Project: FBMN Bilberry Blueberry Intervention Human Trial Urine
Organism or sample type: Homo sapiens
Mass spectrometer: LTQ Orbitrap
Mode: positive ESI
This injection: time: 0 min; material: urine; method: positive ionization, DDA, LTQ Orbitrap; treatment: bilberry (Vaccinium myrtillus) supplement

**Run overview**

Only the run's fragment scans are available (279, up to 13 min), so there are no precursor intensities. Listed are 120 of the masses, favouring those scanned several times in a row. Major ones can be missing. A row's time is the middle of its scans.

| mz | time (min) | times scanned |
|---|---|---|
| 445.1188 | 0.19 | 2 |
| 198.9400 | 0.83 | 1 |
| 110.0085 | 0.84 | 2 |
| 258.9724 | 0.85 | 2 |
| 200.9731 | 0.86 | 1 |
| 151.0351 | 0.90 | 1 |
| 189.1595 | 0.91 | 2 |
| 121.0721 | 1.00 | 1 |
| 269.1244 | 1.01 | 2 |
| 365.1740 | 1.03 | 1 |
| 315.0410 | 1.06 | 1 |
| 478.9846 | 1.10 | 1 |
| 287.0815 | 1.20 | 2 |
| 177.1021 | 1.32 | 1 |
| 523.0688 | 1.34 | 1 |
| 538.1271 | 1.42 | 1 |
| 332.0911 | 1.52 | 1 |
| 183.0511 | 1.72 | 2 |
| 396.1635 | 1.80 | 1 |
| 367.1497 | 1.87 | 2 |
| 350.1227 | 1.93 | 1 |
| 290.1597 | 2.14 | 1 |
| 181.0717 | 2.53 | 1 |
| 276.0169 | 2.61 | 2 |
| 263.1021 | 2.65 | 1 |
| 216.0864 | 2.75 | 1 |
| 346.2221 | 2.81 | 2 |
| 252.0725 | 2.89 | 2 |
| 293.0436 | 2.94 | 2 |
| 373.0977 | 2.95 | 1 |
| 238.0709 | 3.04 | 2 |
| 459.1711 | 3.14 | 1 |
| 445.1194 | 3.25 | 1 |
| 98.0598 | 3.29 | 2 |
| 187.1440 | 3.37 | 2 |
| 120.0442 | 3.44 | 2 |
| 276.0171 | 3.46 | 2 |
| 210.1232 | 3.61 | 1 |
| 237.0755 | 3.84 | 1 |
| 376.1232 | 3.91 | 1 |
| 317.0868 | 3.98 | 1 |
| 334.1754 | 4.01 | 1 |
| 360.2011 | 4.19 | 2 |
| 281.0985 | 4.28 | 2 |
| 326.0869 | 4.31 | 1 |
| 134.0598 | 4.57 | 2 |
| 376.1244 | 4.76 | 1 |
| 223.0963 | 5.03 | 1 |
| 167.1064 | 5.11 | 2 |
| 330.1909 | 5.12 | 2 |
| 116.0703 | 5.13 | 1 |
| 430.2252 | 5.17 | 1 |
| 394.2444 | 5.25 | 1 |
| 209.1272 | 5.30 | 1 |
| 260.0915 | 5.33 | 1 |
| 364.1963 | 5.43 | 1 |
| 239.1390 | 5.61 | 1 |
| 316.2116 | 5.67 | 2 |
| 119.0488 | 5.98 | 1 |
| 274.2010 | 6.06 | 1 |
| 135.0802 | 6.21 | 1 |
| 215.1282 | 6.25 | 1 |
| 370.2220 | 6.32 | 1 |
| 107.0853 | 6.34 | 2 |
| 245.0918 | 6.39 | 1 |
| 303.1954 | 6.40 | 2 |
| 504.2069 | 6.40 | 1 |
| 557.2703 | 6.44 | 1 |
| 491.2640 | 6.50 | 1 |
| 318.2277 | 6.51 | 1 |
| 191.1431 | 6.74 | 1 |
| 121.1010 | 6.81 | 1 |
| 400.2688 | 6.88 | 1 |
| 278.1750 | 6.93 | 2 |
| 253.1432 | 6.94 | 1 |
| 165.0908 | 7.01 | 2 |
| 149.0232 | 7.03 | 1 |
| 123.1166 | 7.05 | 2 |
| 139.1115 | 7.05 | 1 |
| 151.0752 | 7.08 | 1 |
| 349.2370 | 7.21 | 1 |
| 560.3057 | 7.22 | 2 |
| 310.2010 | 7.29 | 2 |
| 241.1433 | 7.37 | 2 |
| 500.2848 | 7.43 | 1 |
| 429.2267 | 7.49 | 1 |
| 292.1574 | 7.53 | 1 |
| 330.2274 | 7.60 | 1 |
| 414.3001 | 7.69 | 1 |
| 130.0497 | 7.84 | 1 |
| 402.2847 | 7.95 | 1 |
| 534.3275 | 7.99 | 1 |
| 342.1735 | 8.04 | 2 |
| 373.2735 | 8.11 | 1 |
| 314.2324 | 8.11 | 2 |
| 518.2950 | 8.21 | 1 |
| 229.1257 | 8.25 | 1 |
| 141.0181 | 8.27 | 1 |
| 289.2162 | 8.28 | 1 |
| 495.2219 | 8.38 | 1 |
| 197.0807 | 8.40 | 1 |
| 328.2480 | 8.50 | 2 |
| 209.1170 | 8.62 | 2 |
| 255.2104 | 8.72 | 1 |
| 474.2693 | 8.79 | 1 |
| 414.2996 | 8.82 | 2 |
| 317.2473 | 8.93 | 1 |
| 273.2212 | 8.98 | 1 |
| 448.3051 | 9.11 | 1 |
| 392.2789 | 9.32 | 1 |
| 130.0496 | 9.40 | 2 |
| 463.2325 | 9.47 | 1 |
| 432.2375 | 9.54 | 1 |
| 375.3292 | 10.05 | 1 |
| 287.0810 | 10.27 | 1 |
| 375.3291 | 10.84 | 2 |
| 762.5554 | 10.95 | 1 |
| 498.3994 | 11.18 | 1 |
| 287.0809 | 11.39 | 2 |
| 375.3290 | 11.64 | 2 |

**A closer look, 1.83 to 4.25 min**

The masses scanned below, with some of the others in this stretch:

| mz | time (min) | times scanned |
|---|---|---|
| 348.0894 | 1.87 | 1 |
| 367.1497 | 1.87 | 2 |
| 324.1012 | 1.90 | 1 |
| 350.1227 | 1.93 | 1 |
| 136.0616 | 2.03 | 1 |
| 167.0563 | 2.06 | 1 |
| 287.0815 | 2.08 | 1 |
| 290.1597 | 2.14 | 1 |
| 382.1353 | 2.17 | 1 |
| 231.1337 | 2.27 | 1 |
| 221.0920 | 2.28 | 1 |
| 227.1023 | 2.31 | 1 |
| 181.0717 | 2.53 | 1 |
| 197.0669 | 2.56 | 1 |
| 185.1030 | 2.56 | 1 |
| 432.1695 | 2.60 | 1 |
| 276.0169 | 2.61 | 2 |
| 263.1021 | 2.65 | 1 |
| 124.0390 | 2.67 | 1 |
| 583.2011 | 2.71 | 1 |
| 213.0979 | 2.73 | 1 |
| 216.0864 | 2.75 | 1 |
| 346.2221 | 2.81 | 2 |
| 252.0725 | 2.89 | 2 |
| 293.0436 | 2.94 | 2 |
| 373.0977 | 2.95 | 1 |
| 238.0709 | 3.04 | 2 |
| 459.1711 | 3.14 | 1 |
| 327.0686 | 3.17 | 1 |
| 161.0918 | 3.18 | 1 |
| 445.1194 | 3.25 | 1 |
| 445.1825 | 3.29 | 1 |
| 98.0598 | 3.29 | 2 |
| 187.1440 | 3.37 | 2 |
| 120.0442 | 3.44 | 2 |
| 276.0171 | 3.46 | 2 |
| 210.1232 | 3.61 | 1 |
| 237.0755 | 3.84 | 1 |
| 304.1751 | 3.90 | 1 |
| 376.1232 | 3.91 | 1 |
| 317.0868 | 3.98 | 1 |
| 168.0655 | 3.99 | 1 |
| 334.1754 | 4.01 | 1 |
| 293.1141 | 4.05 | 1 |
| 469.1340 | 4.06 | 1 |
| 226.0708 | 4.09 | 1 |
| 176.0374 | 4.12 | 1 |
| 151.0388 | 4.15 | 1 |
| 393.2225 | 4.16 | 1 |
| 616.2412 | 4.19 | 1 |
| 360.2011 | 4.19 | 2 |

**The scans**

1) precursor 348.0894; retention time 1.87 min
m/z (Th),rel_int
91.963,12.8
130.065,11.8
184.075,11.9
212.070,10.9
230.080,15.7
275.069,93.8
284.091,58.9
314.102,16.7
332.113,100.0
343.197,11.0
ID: Losses from the precursor: H2S to 314.102.

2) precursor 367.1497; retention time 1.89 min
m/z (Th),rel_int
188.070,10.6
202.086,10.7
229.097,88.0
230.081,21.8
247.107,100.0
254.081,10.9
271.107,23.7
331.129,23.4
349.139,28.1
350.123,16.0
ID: Losses: H2O (water) to 349.139, H4O2 (two waters) to 331.129. Level 3: C17H22N2O7 | [M+H]+ | Tryptophan 2-C-mannoside or isomer | NC(Cc1c(C2OC(CO)C(O)C(O)C2O)[nH]c2ccccc12)C(=O)O

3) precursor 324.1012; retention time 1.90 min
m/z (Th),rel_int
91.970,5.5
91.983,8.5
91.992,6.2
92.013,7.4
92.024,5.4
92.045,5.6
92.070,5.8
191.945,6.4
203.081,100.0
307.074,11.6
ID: Losses from the precursor: NH3 to 307.074. Peaks explained: 307.074 C14H15N2O4S+, 203.081 C11H11N2O2+. C14H18N3O4S+; most likely C14H17N3O4S as [M+H]+. No structure assigned.

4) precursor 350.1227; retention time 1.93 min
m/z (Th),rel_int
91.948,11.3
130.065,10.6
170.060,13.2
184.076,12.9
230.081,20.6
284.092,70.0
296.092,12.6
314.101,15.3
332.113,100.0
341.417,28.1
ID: Comes out with scan 2, and together they fit one molecule, C17H22N2O7, as [M+H]+ there and [M+H-NH3]+ here. So this ion is probably C17H20NO7+.

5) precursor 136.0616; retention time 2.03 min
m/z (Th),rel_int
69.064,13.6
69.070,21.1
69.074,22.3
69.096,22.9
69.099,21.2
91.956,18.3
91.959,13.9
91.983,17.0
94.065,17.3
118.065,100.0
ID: Best ion formula, uncertain: C5H6N5+. Some main peaks are unassigned, so the spectrum may be mixed.

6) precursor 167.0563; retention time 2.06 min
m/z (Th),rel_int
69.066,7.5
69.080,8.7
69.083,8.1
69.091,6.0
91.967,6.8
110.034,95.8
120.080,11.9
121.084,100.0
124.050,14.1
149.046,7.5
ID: Losses from the precursor: HNCO to 124.050. Fragment formulas: 149.046 C6H5N4O+, 124.050 C5H6N3O+, 110.034 C4H4N3O+. C6H7N4O2+; most likely C6H6N4O2 as [M+H]+. No structure assigned. Some main peaks are unassigned, so the spectrum may be mixed.

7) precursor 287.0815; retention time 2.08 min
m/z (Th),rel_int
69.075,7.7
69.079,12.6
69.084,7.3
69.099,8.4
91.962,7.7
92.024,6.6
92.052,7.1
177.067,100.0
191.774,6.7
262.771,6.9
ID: Tentatively CCC1(COP(C)(=O)OC)COP(C)(=O)OC1 (C9H20O6P2, [M+H]+). This scan alone may not settle the call.
Possible structures for C9H20O6P2 [M+H]+ (probability):
  CCC1(COP(C)(=O)OC)COP(C)(=O)OC1 (0.61)
  none of these (0.39)

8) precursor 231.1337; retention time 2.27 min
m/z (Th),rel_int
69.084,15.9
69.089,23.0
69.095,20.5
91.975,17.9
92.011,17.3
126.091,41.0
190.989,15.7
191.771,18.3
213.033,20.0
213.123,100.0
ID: Losses from the precursor: H2O to 213.123. Assigned ions: 213.123 C10H17N2O3+, 126.091 C7H12NO+. Best ion formula, uncertain: C10H19N2O4+. Some main peaks are unassigned, so the spectrum may be mixed.

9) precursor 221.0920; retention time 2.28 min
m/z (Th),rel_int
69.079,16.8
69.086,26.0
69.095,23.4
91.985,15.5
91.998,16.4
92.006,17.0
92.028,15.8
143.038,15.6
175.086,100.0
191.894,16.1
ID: Losses from the precursor: CH2O2 to 175.086. C11H13N2O3+; most likely C11H12N2O3 as [M+H]+. No structure assigned. Some main peaks are unassigned, so the spectrum may be mixed.

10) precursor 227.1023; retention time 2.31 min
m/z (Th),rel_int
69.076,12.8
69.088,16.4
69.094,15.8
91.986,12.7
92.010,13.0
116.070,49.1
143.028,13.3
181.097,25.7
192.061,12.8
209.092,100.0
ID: Losses from the precursor: H2O to 209.092, CH2O2 to 181.097. Assigned ions: 209.092 C10H13N2O3+, 181.097 C9H13N2O2+, 116.070 C5H10NO2+. C10H15N2O4+; most likely C10H14N2O4 as [M+H]+. No structure assigned.

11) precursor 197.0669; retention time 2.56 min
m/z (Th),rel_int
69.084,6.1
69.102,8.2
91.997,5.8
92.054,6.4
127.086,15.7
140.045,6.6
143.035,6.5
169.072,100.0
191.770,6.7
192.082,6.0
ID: Losses from the precursor: CO to 169.072. Assigned ions: 169.072 C6H9N4O2+, 140.045 C5H6N3O2+. Tentatively 1,3-dimethyluric acid, Cn1c(=O)c2[nH]c(=O)[nH]c2n(C)c1=O (C7H8N4O3, [M+H]+).
Possible structures for C7H8N4O3 [M+H]+ (probability):
  1,3-dimethyluric acid, Cn1c(=O)c2[nH]c(=O)[nH]c2n(C)c1=O (0.57)
  6,8-dihydroxy-3,7-dimethylpurin-2-one, Cn1c(=O)[nH]c(=O)c2c1[nH]c(=O)n2C (0.04)
  1,7-dimethyluric acid, Cn1c(=O)[nH]c2[nH]c(=O)n(C)c2c1=O (0.04)
  none of these (0.35)

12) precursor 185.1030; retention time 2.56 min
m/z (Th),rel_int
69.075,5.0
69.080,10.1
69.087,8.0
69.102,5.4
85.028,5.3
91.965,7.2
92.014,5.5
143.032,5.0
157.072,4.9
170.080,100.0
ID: Assigned ions: 157.072 C5H9N4O2+, 85.028 C4H5O2+. C7H13N4O2+; most likely C7H12N4O2 as [M+H]+. No structure assigned.

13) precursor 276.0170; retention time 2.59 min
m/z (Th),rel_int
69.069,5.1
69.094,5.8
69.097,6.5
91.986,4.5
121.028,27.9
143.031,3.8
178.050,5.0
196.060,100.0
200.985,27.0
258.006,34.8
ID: Losses from the precursor: H2O to 258.006, C2H5NO2 to 200.985, SO3 to 196.060. Fragments: 258.006 C9H8NO6S+, 200.985 C7H5O5S+, 196.060 C9H10NO4+, 178.050 C9H8NO3+, 121.028 C7H5O2+. Likely 4-Hydroxyhippuric acid sulfate, O=C(O)CNC(=O)c1cccc(OS(=O)(=O)O)c1 or a close isomer (C9H9NO7S, [M+H]+). Class: Carboxylic acids and derivatives.
Possible structures for C9H9NO7S [M+H]+ (probability):
  4-Hydroxyhippuric acid sulfate, O=C(O)CNC(=O)c1cccc(OS(=O)(=O)O)c1 (0.46)
  O=C(O)CNC(=O)c1ccccc1OS(=O)(=O)O (in silico) (0.05)
  none of these (0.49)

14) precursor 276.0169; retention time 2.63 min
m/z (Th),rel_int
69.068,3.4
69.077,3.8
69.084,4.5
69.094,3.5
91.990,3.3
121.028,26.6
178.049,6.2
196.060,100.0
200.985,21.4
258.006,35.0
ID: Losses from the precursor: H2O to 258.006, C2H5NO2 to 200.985, SO3 to 196.060. Peaks explained: 258.006 C9H8NO6S+, 200.985 C7H5O5S+, 196.060 C9H10NO4+, 178.049 C9H8NO3+, 121.028 C7H5O2+. Likely 4-Hydroxyhippuric acid sulfate, O=C(O)CNC(=O)c1cccc(OS(=O)(=O)O)c1 or a close isomer (C9H9NO7S, [M+H]+). Class: Carboxylic acids and derivatives.
Possible structures for C9H9NO7S [M+H]+ (probability):
  4-Hydroxyhippuric acid sulfate, O=C(O)CNC(=O)c1cccc(OS(=O)(=O)O)c1 (0.46)
  O=C(O)CNC(=O)c1ccccc1OS(=O)(=O)O (in silico) (0.05)
  none of these (0.49)

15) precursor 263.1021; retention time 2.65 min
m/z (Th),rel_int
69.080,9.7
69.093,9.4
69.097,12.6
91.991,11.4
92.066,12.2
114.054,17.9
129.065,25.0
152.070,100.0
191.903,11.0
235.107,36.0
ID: Losses from the precursor: CO to 235.107. Assigned product ions: 235.107 C12H15N2O3+, 152.070 C8H10NO2+, 129.065 C5H9N2O2+, 114.054 C5H8NO2+. C13H15N2O4+; most likely C13H14N2O4 as [M+H]+. No structure assigned.
Possible structures for C13H14N2O4 [M+H]+ (probability):
  pidolacetamol, CC(=O)Nc1ccc(OC(=O)C2CCC(=O)N2)cc1 (0.14)
  none of these (0.86)

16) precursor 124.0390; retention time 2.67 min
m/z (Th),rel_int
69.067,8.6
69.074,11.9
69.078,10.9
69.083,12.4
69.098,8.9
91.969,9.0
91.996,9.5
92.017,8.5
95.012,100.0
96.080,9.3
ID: Best ion formula, uncertain: C6H6NO2+.

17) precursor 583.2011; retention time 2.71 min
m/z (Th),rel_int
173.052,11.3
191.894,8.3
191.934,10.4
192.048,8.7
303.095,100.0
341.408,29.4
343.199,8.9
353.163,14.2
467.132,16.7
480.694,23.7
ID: Best ion formula, uncertain: C26H32N4NaO10+. This ion alone may not settle the call.

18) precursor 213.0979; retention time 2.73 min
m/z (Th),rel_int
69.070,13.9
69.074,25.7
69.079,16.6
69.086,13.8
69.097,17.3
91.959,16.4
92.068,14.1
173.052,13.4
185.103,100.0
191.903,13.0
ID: Losses from the precursor: CO to 185.103.

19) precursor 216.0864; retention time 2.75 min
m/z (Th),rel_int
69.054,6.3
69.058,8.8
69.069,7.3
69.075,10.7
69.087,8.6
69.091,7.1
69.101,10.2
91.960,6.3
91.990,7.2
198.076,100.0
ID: Losses from the precursor: H2O to 198.076. Fragment formulas: 198.076 C9H12NO4+, 69.069 C5H9+. C9H14NO5+; most likely C9H13NO5 as [M+H]+. No structure assigned.

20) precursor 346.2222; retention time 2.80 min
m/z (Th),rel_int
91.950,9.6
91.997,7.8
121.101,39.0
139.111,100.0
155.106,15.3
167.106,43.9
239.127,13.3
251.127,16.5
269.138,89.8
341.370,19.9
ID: Best ion formula, uncertain: C17H32NO6+. This scan alone may not settle the call.

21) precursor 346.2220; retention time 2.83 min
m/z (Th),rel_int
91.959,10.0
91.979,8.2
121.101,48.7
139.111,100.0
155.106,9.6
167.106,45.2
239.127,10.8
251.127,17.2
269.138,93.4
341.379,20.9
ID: Best ion formula, uncertain: C17H32NO6+. This scan alone may not settle the call.

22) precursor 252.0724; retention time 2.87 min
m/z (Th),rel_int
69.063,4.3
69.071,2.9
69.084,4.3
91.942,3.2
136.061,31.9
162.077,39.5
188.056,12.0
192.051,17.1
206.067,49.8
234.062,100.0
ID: Losses from the precursor: H2O to 234.062, CH2O2 to 206.067, C2H4O2 to 192.051, CH2O2 + H2O to 188.056. Assigned ions: 234.062 C9H8N5O3+, 206.067 C8H8N5O2+, 192.051 C7H6N5O2+, 188.056 C8H6N5O+, 162.077 C7H8N5+, 136.061 C5H6N5+. Tentatively 2-(9H-purin-6-ylamino)butanedioic acid, O=C(O)CC(Nc1ncnc2[nH]cnc12)C(=O)O (C9H9N5O4, [M+H]+). Class: Carboxylic acids and derivatives.
Possible structures for C9H9N5O4 [M+H]+ (probability):
  2-(9H-purin-6-ylamino)butanedioic acid, O=C(O)CC(Nc1ncnc2[nH]cnc12)C(=O)O (0.64)
  none of these (0.36)

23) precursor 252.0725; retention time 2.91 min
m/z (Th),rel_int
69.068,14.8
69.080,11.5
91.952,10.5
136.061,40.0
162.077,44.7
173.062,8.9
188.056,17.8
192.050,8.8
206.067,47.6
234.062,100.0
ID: Losses from the precursor: H2O to 234.062, CH2O2 to 206.067, CH2O2 + H2O to 188.056. Peaks explained: 234.062 C9H8N5O3+, 206.067 C8H8N5O2+. C9H10N5O4+; most likely C9H9N5O4 as [M+H]+. No structure assigned.
Possible structures for C9H9N5O4 [M+H]+ (probability):
  2-(9H-purin-6-ylamino)butanedioic acid, O=C(O)CC(Nc1ncnc2[nH]cnc12)C(=O)O (0.29)
  none of these (0.71)

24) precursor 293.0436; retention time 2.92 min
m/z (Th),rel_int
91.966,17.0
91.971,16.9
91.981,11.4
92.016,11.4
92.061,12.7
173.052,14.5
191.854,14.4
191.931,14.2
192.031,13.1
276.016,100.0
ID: Losses from the precursor: NH3 to 276.016. Ranked ion formulas (unconfirmed): C9H13N2O7S+, score 0.39.

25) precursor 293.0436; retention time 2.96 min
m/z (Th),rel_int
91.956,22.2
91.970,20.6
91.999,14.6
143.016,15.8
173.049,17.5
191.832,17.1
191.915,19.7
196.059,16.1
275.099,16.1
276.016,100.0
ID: Losses from the precursor: NH3 to 276.016. Ranked ion formulas (unconfirmed): C9H13N2O7S+, score 0.42.

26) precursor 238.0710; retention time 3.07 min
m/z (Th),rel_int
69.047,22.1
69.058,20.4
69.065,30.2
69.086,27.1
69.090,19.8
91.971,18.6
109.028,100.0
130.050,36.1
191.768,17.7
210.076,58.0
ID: Losses from the precursor: CO to 210.076, C5H7NO3 to 109.028. Peaks explained: 210.076 C10H12NO4+, 109.028 C6H5O2+. Best ion formula, uncertain: C11H12NO5+. Some main peaks are unassigned, so the spectrum may be mixed.

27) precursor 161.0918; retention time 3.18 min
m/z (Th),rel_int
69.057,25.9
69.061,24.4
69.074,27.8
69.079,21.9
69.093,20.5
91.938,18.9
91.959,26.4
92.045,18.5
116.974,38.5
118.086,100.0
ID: Losses from the precursor: HNCO to 118.086. C6H13N2O3+; most likely C6H12N2O3 as [M+H]+. No structure assigned. Some main peaks are unassigned, so the spectrum may be mixed.

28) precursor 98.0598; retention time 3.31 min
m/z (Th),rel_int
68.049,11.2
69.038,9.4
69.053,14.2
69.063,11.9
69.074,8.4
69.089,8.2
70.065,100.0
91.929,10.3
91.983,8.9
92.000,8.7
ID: Losses from the precursor: CO to 70.065, CH2O to 68.049. Best ion formula, uncertain: C5H8NO+. This scan alone may not settle the call.

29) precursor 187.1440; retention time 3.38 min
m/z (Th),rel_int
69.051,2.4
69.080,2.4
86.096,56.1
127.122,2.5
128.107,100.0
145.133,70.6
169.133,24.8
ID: Fragments: 145.133 C7H17N2O+, 128.107 C7H14NO+, 86.096 C5H12N+. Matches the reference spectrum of N-(5-acetamidopentyl)acetamide. Formula C9H18N2O2, ion [M+H]+, structure CC(=O)NCCCCCNC(C)=O. Belongs to Carboxylic acids and derivatives.

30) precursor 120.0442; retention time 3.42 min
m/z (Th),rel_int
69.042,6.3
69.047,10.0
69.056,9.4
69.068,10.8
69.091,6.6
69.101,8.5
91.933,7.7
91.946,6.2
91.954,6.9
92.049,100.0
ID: Losses from the precursor: CO to 92.049. Ion formula C7H6NO+; adduct and structure open.

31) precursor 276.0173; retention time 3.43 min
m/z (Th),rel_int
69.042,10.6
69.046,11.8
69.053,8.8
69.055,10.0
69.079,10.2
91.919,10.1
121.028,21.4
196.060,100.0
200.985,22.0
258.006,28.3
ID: Losses from the precursor: H2O to 258.006, C2H5NO2 to 200.985, SO3 to 196.060. C9H10NO7S+; most likely C9H9NO7S as [M+H]+. No structure assigned. This scan alone may not settle the call.
Possible structures for C9H9NO7S [M+H]+ (probability):
  4-Hydroxyhippuric acid sulfate, O=C(O)CNC(=O)c1cccc(OS(=O)(=O)O)c1 (0.18)
  none of these (0.82)

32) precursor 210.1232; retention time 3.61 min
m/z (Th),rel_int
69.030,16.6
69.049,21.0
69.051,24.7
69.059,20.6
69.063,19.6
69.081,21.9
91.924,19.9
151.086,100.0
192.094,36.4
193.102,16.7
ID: Unassigned.

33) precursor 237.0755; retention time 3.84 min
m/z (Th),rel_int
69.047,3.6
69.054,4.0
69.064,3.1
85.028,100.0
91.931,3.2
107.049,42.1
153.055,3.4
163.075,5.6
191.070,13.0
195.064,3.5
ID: Assigned product ions: 191.070 C11H11O3+, 107.049 C7H7O+, 85.028 C4H5O2+. C12H13O5+; most likely C12H12O5 as [M+H]+. No structure assigned.
Possible structures for C12H12O5 [M+H]+ (probability):
  Radicinin, CC=Cc1cc2c(c(=O)o1)C(=O)C(O)C(C)O2 (0.27)
  BSM3, CC1(O)CC(=O)c2c(CC(=O)O)cccc2O1 (0.05)
  none of these (0.68)

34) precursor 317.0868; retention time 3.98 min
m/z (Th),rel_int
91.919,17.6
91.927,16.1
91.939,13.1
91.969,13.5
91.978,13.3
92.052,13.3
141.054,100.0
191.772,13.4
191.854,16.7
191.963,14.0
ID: Losses from the precursor: C6H8O6 to 141.054.

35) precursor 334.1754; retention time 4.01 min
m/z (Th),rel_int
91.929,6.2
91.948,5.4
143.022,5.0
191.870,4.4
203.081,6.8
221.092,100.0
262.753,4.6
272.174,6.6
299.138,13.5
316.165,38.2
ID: Losses from the precursor: H2O to 316.165, H2O + NH3 to 299.138. Fragment formulas: 316.165 C17H22N3O3+, 221.092 C11H13N2O3+. C17H24N3O4+; most likely C17H23N3O4 as [M+H]+. No structure assigned.

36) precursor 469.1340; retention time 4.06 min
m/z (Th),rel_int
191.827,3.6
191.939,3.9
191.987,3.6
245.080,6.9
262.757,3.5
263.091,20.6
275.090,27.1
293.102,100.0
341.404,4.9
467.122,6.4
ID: Ion formula C21H25O12+; adduct and structure open.

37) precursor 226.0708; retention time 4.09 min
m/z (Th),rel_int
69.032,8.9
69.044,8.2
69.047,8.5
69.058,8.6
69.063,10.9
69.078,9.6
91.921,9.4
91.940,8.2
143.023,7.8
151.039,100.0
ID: Losses from the precursor: C2H5NO2 to 151.039. Assigned product ions: 151.039 C8H7O3+, 69.032 C4H5O+. Best ion formula, uncertain: C10H12NO5+.

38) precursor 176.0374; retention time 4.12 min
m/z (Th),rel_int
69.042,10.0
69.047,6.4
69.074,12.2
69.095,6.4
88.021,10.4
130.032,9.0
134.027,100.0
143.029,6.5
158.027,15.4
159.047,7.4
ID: Losses from the precursor: H2O to 158.027, C2H2O to 134.027. Peaks explained: 158.027 C6H8NO2S+, 134.027 C4H8NO2S+, 130.032 C5H8NOS+, 88.021 C3H6NS+. Tentatively CC(=O)N1CSCC1C(=O)O (C6H9NO3S, [M+H]+).
Possible structures for C6H9NO3S [M+H]+ (probability):
  CC(=O)N1CSCC1C(=O)O (0.63)
  none of these (0.37)

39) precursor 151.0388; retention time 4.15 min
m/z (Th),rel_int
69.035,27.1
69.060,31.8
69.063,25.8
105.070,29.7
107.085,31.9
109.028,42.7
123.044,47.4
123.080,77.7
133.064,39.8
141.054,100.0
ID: Losses from the precursor: CO to 123.044, C2H2O to 109.028. Fragments: 123.044 C7H7O2+, 109.028 C6H5O2+. Best ion formula, uncertain: C8H7O3+. Some main peaks are unassigned, so the spectrum may be mixed.

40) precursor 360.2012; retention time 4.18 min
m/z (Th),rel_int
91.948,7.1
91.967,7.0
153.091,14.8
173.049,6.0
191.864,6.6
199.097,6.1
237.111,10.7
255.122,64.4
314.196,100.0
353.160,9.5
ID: Losses from the precursor: CH2O2 to 314.196. Best ion formula, uncertain: C17H30NO7+. This scan alone may not settle the call.

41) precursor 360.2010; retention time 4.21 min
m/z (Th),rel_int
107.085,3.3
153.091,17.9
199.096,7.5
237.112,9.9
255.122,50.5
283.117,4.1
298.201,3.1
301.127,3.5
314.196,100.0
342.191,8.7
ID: Assigned product ions: 342.191 C17H28NO6+, 314.196 C16H28NO5+, 283.117 C14H19O6+, 255.122 C13H19O5+, 199.096 C10H15O4+, 153.091 C9H13O2+. C17H30NO7+; most likely C17H29NO7 as [M+H]+. No structure assigned.

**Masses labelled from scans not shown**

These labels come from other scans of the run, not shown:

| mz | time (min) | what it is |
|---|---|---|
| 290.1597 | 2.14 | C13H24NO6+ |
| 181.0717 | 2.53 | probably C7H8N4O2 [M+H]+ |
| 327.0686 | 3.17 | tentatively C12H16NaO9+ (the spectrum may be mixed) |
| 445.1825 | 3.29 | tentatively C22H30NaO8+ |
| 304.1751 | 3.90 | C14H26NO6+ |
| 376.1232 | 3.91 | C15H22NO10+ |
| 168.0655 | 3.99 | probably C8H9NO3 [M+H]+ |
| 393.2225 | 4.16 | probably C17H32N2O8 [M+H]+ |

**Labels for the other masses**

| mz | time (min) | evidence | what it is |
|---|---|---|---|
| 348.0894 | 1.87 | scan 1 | unlabelled |
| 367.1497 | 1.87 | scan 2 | tentatively Tryptophan 2-C-mannoside or an isomer, C17H22N2O7 [M+H]+ |
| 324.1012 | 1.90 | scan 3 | probably C14H17N3O4S [M+H]+ |
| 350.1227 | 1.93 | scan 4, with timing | probably [M+H-NH3]+ of the molecule that gives 367.1497 (tentatively Tryptophan 2-C-mannoside or an isomer) |
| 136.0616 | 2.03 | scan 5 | tentatively C5H6N5+ (the spectrum may be mixed) |
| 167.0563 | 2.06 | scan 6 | probably C6H6N4O2 [M+H]+ (the spectrum may be mixed) |
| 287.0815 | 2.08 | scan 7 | tentatively CCC1(COP(C)(=O)OC)COP(C)(=O)OC1, C9H20O6P2 [M+H]+, usually a lab contaminant |
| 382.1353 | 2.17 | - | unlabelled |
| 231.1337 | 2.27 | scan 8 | tentatively C10H19N2O4+ (the spectrum may be mixed) |
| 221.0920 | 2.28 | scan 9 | probably C11H12N2O3 [M+H]+ (the spectrum may be mixed) |
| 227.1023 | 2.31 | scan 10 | probably C10H14N2O4 [M+H]+ |
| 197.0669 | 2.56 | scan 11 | tentatively 1,3-dimethyluric acid, C7H8N4O3 [M+H]+ |
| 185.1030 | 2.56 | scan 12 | probably C7H12N4O2 [M+H]+ |
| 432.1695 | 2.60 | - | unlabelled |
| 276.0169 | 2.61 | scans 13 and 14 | likely 4-Hydroxyhippuric acid sulfate or an isomer, C9H9NO7S [M+H]+ |
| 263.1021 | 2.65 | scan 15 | probably C13H14N2O4 [M+H]+ |
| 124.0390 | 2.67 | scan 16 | tentatively C6H6NO2+ |
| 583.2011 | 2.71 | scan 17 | tentatively C26H32N4NaO10+ |
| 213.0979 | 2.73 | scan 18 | unlabelled |
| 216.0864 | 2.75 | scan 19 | probably C9H13NO5 [M+H]+ |
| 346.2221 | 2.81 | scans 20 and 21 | tentatively C17H32NO6+ |
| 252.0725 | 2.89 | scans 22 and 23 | tentatively 2-(9H-purin-6-ylamino)butanedioic acid, C9H9N5O4 [M+H]+ |
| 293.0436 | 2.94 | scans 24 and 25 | unlabelled |
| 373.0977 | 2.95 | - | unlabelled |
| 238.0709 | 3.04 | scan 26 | tentatively C11H12NO5+ (the spectrum may be mixed) |
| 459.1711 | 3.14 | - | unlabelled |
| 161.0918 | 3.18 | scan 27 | probably C6H12N2O3 [M+H]+ (the spectrum may be mixed) |
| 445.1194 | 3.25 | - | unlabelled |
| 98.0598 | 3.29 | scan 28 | tentatively C5H8NO+ |
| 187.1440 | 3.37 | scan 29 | putatively N-(5-acetamidopentyl)acetamide, C9H18N2O2 [M+H]+ |
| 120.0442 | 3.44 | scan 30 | C7H6NO+ |
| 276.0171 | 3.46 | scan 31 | probably C9H9NO7S [M+H]+ |
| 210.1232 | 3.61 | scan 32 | unlabelled |
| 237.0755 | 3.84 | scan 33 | probably C12H12O5 [M+H]+ |
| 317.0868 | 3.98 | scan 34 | unlabelled |
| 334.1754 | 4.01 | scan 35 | probably C17H23N3O4 [M+H]+ |
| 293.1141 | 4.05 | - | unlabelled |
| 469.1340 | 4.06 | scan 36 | C21H25O12+ |
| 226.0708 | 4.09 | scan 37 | tentatively C10H12NO5+ |
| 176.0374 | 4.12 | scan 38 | tentatively CC(=O)N1CSCC1C(=O)O, C6H9NO3S [M+H]+ |
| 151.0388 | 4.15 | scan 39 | tentatively C8H7O3+ (the spectrum may be mixed) |
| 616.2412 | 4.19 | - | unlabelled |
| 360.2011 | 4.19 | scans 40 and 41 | probably C17H29NO7 [M+H]+ |

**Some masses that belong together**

- At 1.87 min, 2 masses probably come from one molecule, tentatively Tryptophan 2-C-mannoside or an isomer (C17H22N2O7): 367.1497 [M+H]+ and 350.1227 [M+H-NH3]+.